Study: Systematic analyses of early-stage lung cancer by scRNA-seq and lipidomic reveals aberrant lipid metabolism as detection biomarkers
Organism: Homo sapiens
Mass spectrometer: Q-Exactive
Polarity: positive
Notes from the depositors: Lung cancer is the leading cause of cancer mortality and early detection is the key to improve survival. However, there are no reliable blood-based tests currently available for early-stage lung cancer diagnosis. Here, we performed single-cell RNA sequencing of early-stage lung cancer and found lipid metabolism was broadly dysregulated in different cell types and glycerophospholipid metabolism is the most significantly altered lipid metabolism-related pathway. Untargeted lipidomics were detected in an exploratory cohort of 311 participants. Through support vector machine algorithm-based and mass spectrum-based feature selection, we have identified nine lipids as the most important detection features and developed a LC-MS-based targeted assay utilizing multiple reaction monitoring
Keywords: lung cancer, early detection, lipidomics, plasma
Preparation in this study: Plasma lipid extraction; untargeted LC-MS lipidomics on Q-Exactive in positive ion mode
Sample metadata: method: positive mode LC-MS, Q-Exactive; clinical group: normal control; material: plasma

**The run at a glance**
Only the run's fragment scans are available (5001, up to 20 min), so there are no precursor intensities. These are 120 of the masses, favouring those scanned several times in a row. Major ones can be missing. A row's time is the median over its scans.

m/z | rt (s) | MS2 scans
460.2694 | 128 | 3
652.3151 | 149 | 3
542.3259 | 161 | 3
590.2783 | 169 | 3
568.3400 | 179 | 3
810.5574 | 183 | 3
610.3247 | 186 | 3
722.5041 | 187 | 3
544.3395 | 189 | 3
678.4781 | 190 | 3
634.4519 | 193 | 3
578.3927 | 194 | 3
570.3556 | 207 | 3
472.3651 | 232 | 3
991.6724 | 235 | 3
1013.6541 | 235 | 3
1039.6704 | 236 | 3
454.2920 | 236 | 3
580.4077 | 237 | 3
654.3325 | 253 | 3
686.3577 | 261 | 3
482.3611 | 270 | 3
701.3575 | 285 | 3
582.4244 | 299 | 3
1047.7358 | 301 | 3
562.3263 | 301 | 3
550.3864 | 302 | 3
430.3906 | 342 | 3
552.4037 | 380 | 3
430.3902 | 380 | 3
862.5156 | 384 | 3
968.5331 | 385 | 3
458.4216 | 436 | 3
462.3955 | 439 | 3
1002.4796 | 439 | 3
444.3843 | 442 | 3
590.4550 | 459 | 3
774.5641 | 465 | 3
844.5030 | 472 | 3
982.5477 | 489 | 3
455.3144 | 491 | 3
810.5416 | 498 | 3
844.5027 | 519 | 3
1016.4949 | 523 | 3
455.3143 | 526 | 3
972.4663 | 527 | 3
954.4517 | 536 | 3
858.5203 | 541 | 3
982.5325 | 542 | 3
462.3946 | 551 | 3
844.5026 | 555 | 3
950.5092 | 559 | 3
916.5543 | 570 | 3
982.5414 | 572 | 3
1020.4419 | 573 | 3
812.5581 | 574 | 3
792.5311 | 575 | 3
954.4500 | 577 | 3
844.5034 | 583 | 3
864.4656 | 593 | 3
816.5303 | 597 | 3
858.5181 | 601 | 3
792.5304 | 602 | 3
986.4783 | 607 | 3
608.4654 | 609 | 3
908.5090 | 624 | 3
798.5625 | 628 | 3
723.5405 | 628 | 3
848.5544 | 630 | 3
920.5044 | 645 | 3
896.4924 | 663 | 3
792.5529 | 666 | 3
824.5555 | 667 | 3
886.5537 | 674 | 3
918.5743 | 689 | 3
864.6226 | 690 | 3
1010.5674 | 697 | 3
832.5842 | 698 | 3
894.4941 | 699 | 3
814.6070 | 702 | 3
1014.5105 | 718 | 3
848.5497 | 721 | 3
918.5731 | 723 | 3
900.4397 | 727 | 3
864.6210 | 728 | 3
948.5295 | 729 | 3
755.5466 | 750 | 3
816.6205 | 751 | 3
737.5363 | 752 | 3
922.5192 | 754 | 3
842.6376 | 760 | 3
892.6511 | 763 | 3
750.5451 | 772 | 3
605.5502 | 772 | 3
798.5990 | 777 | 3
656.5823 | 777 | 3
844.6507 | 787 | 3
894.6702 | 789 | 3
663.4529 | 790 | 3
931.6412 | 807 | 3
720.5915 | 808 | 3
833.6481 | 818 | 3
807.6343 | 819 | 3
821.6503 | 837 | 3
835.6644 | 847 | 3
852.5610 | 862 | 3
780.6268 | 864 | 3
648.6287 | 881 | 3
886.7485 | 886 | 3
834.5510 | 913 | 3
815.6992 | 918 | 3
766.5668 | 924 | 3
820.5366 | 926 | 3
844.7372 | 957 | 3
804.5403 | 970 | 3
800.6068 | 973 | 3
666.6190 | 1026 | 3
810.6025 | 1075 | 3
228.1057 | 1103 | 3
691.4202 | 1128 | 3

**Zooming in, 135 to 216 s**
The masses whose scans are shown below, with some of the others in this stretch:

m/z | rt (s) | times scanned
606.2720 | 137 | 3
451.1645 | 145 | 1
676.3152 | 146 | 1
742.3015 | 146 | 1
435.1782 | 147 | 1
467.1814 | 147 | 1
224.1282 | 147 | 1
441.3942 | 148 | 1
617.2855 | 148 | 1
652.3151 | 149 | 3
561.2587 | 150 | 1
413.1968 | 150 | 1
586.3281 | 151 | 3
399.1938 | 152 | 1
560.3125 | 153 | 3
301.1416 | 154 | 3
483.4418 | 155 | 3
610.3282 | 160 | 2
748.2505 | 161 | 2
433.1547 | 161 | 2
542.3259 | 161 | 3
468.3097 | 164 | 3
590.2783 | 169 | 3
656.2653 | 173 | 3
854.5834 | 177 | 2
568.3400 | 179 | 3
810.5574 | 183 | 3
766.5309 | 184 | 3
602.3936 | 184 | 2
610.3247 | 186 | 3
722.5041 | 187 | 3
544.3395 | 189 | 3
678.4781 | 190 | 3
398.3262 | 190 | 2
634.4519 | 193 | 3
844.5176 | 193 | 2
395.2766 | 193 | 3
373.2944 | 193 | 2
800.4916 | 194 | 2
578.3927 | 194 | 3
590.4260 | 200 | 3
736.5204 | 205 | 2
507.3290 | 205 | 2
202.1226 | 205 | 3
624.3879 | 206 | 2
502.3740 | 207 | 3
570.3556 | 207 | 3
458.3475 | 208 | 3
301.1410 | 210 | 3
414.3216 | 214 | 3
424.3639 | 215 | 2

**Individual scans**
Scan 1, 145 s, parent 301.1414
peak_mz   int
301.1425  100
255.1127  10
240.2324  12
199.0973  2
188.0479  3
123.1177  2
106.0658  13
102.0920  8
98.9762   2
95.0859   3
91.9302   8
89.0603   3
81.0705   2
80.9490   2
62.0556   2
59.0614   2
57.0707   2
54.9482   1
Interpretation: Best ion formula, uncertain: C13H21N2O6+. This spectrum alone may not be enough to confirm it.
Peak formulas, by exact mass:
- 57.0707 C4H9+
- 59.0614 C2H7N2+
- 81.0705 C6H9+
- 89.0603 C4H9O2+
- 95.0859 C7H11+
- 102.0920 C5H12NO+
- 106.0658 C7H8N+
- 123.1177 C9H15+
- 188.0479 C11H8O3+•
- 199.0973 C10H15O4+
- 255.1127 C12H17NO5+•
- 301.1425 C13H21N2O6+ (precursor)

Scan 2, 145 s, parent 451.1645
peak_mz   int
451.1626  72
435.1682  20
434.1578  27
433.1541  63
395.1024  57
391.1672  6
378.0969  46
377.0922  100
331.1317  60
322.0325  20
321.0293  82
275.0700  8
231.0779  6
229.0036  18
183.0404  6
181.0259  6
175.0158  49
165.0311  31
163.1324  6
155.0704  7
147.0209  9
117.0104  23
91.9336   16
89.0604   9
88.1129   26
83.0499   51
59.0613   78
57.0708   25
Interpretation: Precursor loses H2O to 433.1541, C4H8 to 395.1024. Low-mass fragments fit 89.0604 C4H9O2+, 88.1129 C5H14N+, 59.0613 C2H7N2+, 57.0708 C4H9+. Ranked ion formulas (unconfirmed): C21H28N2O7P+ 0.25. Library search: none.

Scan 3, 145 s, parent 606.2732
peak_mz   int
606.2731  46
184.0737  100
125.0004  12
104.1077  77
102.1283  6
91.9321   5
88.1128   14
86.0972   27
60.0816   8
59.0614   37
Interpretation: Low-mass fragments fit 104.1077 C5H14NO+, 102.1283 C6H16N+, 88.1128 C5H14N+, 86.0972 C5H12N+, 60.0816 C3H10N+, 59.0614 C2H7N2+. Commonly read as 104.1077 (choline), though other structures fit. Formula: undetermined. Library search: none.

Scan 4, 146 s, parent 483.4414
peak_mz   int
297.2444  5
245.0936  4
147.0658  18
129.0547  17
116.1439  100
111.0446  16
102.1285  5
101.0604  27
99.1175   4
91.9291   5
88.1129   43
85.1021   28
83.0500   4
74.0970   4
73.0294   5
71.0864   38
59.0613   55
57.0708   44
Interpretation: Best ion formula, uncertain: C30H59O4+. This scan alone may not settle the call. Some main peaks are unassigned, so the spectrum may be mixed.

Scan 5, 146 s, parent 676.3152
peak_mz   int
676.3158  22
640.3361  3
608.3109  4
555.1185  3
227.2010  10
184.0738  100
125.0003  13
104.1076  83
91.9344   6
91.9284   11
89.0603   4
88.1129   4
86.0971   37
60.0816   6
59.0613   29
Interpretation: Low-mass fragments fit 104.1076 C5H14NO+, 86.0971 C5H12N+, 60.0816 C3H10N+, 59.0613 C2H7N2+. Commonly read as 104.1076 (choline), though other structures fit. Formula: undetermined. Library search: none.

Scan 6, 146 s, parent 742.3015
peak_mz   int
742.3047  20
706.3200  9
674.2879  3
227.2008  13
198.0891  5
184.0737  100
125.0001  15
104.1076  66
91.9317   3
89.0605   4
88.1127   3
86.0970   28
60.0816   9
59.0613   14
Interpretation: Low-mass fragments fit 104.1076 C5H14NO+, 86.0970 C5H12N+, 60.0816 C3H10N+, 59.0613 C2H7N2+. Commonly read as 104.1076 (choline), though other structures fit. Formula: undetermined. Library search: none.

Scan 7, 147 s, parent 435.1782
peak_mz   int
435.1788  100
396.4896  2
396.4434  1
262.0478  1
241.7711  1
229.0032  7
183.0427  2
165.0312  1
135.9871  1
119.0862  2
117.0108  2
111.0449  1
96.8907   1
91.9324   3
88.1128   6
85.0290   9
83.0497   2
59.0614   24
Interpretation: Best ion formula, uncertain: C24H28NaO6+. This ion alone may not settle the call.

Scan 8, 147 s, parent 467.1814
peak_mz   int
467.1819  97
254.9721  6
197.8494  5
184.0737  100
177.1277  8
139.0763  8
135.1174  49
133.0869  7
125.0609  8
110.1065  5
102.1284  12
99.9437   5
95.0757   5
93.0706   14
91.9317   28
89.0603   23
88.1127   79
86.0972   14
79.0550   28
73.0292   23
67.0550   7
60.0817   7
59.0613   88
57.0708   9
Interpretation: Low-mass fragments fit 135.1174 C10H15+, 102.1284 C6H16N+, 93.0706 C7H9+, 89.0603 C4H9O2+, 88.1127 C5H14N+, 86.0972 C5H12N+, 79.0550 C6H7+, 73.0292 C3H5O2+, 67.0550 C5H7+, 60.0817 C3H10N+, 59.0613 C2H7N2+, 57.0708 C4H9+. Commonly read as 89.0603 (polyethylene glycol unit), though other structures fit. Ranked ion formulas (unconfirmed): C25H27N2O7+ 0.11. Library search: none.

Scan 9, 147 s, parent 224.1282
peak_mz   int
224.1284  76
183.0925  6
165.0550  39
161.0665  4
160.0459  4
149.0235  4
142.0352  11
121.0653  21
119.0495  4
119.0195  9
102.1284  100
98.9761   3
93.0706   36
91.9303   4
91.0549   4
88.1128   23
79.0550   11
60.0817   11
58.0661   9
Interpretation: Ion formula C12H18NO3+; adduct and structure open.
Peak formulas, by exact mass:
- 58.0661 C3H8N+
- 60.0817 C3H10N+
- 79.0550 C6H7+
- 88.1128 C5H14N+
- 91.0549 C7H7+
- 93.0706 C7H9+
- 121.0653 C8H9O+
- 165.0550 C9H9O3+
- 224.1284 C12H18NO3+ (precursor)

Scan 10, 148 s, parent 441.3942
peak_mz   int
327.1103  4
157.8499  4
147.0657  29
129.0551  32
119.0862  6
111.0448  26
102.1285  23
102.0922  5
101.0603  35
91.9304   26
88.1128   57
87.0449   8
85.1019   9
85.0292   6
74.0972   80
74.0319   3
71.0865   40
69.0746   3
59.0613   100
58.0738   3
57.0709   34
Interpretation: Low-mass fragments fit 119.0862 C9H11+, 102.1285 C6H16N+, 88.1128 C5H14N+, 87.0449 C4H7O2+, 85.1019 C6H13+, 85.0292 C4H5O2+, 74.0972 C4H12N+, 71.0865 C5H11+, 59.0613 C2H7N2+, 57.0709 C4H9+. Formula: undetermined. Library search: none.

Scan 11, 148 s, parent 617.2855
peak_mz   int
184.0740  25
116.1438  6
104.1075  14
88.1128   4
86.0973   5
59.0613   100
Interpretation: Low-mass fragments fit 116.1438 C7H18N+, 104.1075 C5H14NO+, 86.0973 C5H12N+, 59.0613 C2H7N2+. Formula: undetermined. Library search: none.

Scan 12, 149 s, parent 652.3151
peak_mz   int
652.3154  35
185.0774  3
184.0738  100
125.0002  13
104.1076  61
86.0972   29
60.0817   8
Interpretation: Low-mass fragments fit 104.1076 C5H14NO+, 86.0972 C5H12N+, 60.0817 C3H10N+. Commonly read as 104.1076 (choline), though other structures fit. Formula: undetermined. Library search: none.

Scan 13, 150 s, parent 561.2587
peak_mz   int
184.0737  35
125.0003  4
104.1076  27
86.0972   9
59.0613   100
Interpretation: Low-mass fragments fit 104.1076 C5H14NO+, 86.0972 C5H12N+, 59.0613 C2H7N2+. Commonly read as 104.1076 (choline), though other structures fit. Formula: undetermined. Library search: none.

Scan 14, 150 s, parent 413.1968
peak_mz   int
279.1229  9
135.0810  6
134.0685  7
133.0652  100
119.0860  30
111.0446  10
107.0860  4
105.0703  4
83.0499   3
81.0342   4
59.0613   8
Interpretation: C24H29O6+; most likely C24H28O6 as [M+H]+. No structure assigned. This scan alone may not settle the call.
Peak formulas, by exact mass:
- 81.0342 C5H5O+
- 105.0703 C8H9+
- 107.0860 C8H11+
- 111.0446 C6H7O2+
- 119.0860 C9H11+
- 133.0652 C9H9O+
- 135.0810 C9H11O+
- 279.1229 C15H19O5+

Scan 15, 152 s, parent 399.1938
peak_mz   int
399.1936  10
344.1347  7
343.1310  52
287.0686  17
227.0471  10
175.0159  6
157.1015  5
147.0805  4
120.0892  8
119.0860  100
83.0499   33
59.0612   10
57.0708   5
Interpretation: Precursor loses C4H8 to 343.1310. Low-mass fragments fit 119.0860 C9H11+, 59.0612 C2H7N2+, 57.0708 C4H9+. Ranked ion formulas (unconfirmed): C22H27N2O5+ 0.09. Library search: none.

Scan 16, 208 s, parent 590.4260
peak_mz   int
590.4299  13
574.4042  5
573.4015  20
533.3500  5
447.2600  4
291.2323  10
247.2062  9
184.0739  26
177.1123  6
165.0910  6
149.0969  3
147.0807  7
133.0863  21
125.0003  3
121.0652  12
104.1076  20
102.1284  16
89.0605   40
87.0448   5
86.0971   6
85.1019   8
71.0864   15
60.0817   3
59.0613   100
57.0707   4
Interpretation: Ion formula C31H60NO9+; adduct and structure open.
Peak formulas, by exact mass:
- 57.0707 C4H9+
- 71.0864 C5H11+
- 85.1019 C6H13+
- 87.0448 C4H7O2+
- 121.0652 C8H9O+
- 147.0807 C10H11O+
- 165.0910 C10H13O2+
- 247.2062 C17H27O+
- 291.2323 C19H31O2+
- 573.4015 C31H57O9+
- 590.4299 C31H60NO9+ (precursor)

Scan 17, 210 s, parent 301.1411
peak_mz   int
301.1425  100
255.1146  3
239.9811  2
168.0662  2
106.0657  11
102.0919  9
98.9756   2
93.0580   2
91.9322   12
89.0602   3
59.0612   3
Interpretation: Low-mass fragments fit 106.0657 C7H8N+, 89.0602 C4H9O2+, 59.0612 C2H7N2+. Commonly read as 89.0602 (polyethylene glycol unit), though other structures fit. Formula: undetermined. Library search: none.

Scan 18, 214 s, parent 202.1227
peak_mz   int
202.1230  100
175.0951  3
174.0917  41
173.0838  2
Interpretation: Tentatively 6-ethoxy-2,4-dimethylquinoline, CCOc1ccc2nc(C)cc(C)c2c1 (C13H15NO, [M+H]+).
Chance of each structure for C13H15NO [M+H]+:
- 6-ethoxy-2,4-dimethylquinoline, CCOc1ccc2nc(C)cc(C)c2c1: 0.67
- not listed: 0.33
Peak formulas, by exact mass:
- 174.0917 C11H12NO+
- 202.1230 C13H16NO+ (precursor)

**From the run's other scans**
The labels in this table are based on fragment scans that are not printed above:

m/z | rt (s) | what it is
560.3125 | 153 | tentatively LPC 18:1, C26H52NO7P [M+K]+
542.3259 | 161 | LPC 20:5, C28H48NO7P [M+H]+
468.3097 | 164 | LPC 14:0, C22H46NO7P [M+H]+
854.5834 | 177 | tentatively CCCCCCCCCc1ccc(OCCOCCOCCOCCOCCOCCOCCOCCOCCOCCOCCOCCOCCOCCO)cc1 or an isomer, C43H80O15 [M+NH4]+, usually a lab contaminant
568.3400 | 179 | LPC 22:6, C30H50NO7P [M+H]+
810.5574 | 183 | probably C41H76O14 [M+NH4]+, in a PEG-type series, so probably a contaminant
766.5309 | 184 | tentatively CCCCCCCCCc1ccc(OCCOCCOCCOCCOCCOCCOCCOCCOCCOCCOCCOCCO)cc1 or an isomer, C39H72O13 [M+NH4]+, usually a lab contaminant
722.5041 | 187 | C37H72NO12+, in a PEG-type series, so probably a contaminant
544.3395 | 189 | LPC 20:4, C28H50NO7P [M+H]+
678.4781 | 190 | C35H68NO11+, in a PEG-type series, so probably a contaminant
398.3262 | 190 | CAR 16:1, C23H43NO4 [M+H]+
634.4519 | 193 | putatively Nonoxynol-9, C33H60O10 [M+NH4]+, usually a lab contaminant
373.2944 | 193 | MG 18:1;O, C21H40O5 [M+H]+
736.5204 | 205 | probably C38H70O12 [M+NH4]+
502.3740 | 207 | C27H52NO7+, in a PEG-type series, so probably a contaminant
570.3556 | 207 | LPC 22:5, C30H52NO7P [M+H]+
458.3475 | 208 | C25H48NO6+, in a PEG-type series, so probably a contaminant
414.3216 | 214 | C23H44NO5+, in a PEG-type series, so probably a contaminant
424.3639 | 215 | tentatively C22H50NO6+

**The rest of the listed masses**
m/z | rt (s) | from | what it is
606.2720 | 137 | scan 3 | unlabelled
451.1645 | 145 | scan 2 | unlabelled
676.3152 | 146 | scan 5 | unlabelled
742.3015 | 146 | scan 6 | unlabelled
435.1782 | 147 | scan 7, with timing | probably [M+Na]+ of the molecule that gives 413.1968 (C24H28O6)
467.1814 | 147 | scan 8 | unlabelled
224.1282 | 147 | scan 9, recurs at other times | C12H18NO3+ (perhaps background, or a peak's tail)
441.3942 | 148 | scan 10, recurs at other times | unlabelled (perhaps background, or a peak's tail)
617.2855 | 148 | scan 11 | unlabelled
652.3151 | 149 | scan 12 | unlabelled
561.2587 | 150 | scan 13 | unlabelled
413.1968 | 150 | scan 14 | probably C24H28O6 [M+H]+
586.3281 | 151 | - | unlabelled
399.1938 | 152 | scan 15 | unlabelled
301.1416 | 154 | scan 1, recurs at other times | tentatively C13H21N2O6+ (perhaps background, or a peak's tail)
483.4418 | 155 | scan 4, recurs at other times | tentatively C30H59O4+ (the spectrum may be mixed) (perhaps background, or a peak's tail)
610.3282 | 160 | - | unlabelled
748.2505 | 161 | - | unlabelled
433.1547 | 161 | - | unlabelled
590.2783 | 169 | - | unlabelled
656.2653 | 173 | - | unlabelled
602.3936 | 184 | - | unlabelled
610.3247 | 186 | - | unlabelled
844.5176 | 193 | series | probably an ethoxylated polymer, in a series with steps of C2H4O
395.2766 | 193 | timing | probably [M+Na]+ of the molecule that gives 373.2944 (MG 18:1;O)
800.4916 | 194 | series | probably an ethoxylated polymer, in a series with steps of C2H4O
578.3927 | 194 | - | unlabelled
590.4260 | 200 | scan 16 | C31H60NO9+, in a PEG-type series, so probably a contaminant
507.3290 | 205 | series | probably an ethoxylated polymer, in a series with steps of C2H4O
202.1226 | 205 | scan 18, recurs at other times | tentatively 6-ethoxy-2,4-dimethylquinoline, C13H15NO [M+H]+ (perhaps background, or a peak's tail)
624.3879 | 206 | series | probably an ethoxylated polymer, in a series with steps of C2H4O
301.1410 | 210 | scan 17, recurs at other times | unlabelled (perhaps background, or a peak's tail)

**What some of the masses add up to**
- At 150 s, 2 masses probably come from one molecule, C24H28O6: 413.1968 [M+H]+ and 435.1782 [M+Na]+.
- At 193 s, 2 masses probably come from one molecule, MG 18:1;O (C21H40O5): 373.2944 [M+H]+ and 395.2766 [M+Na]+.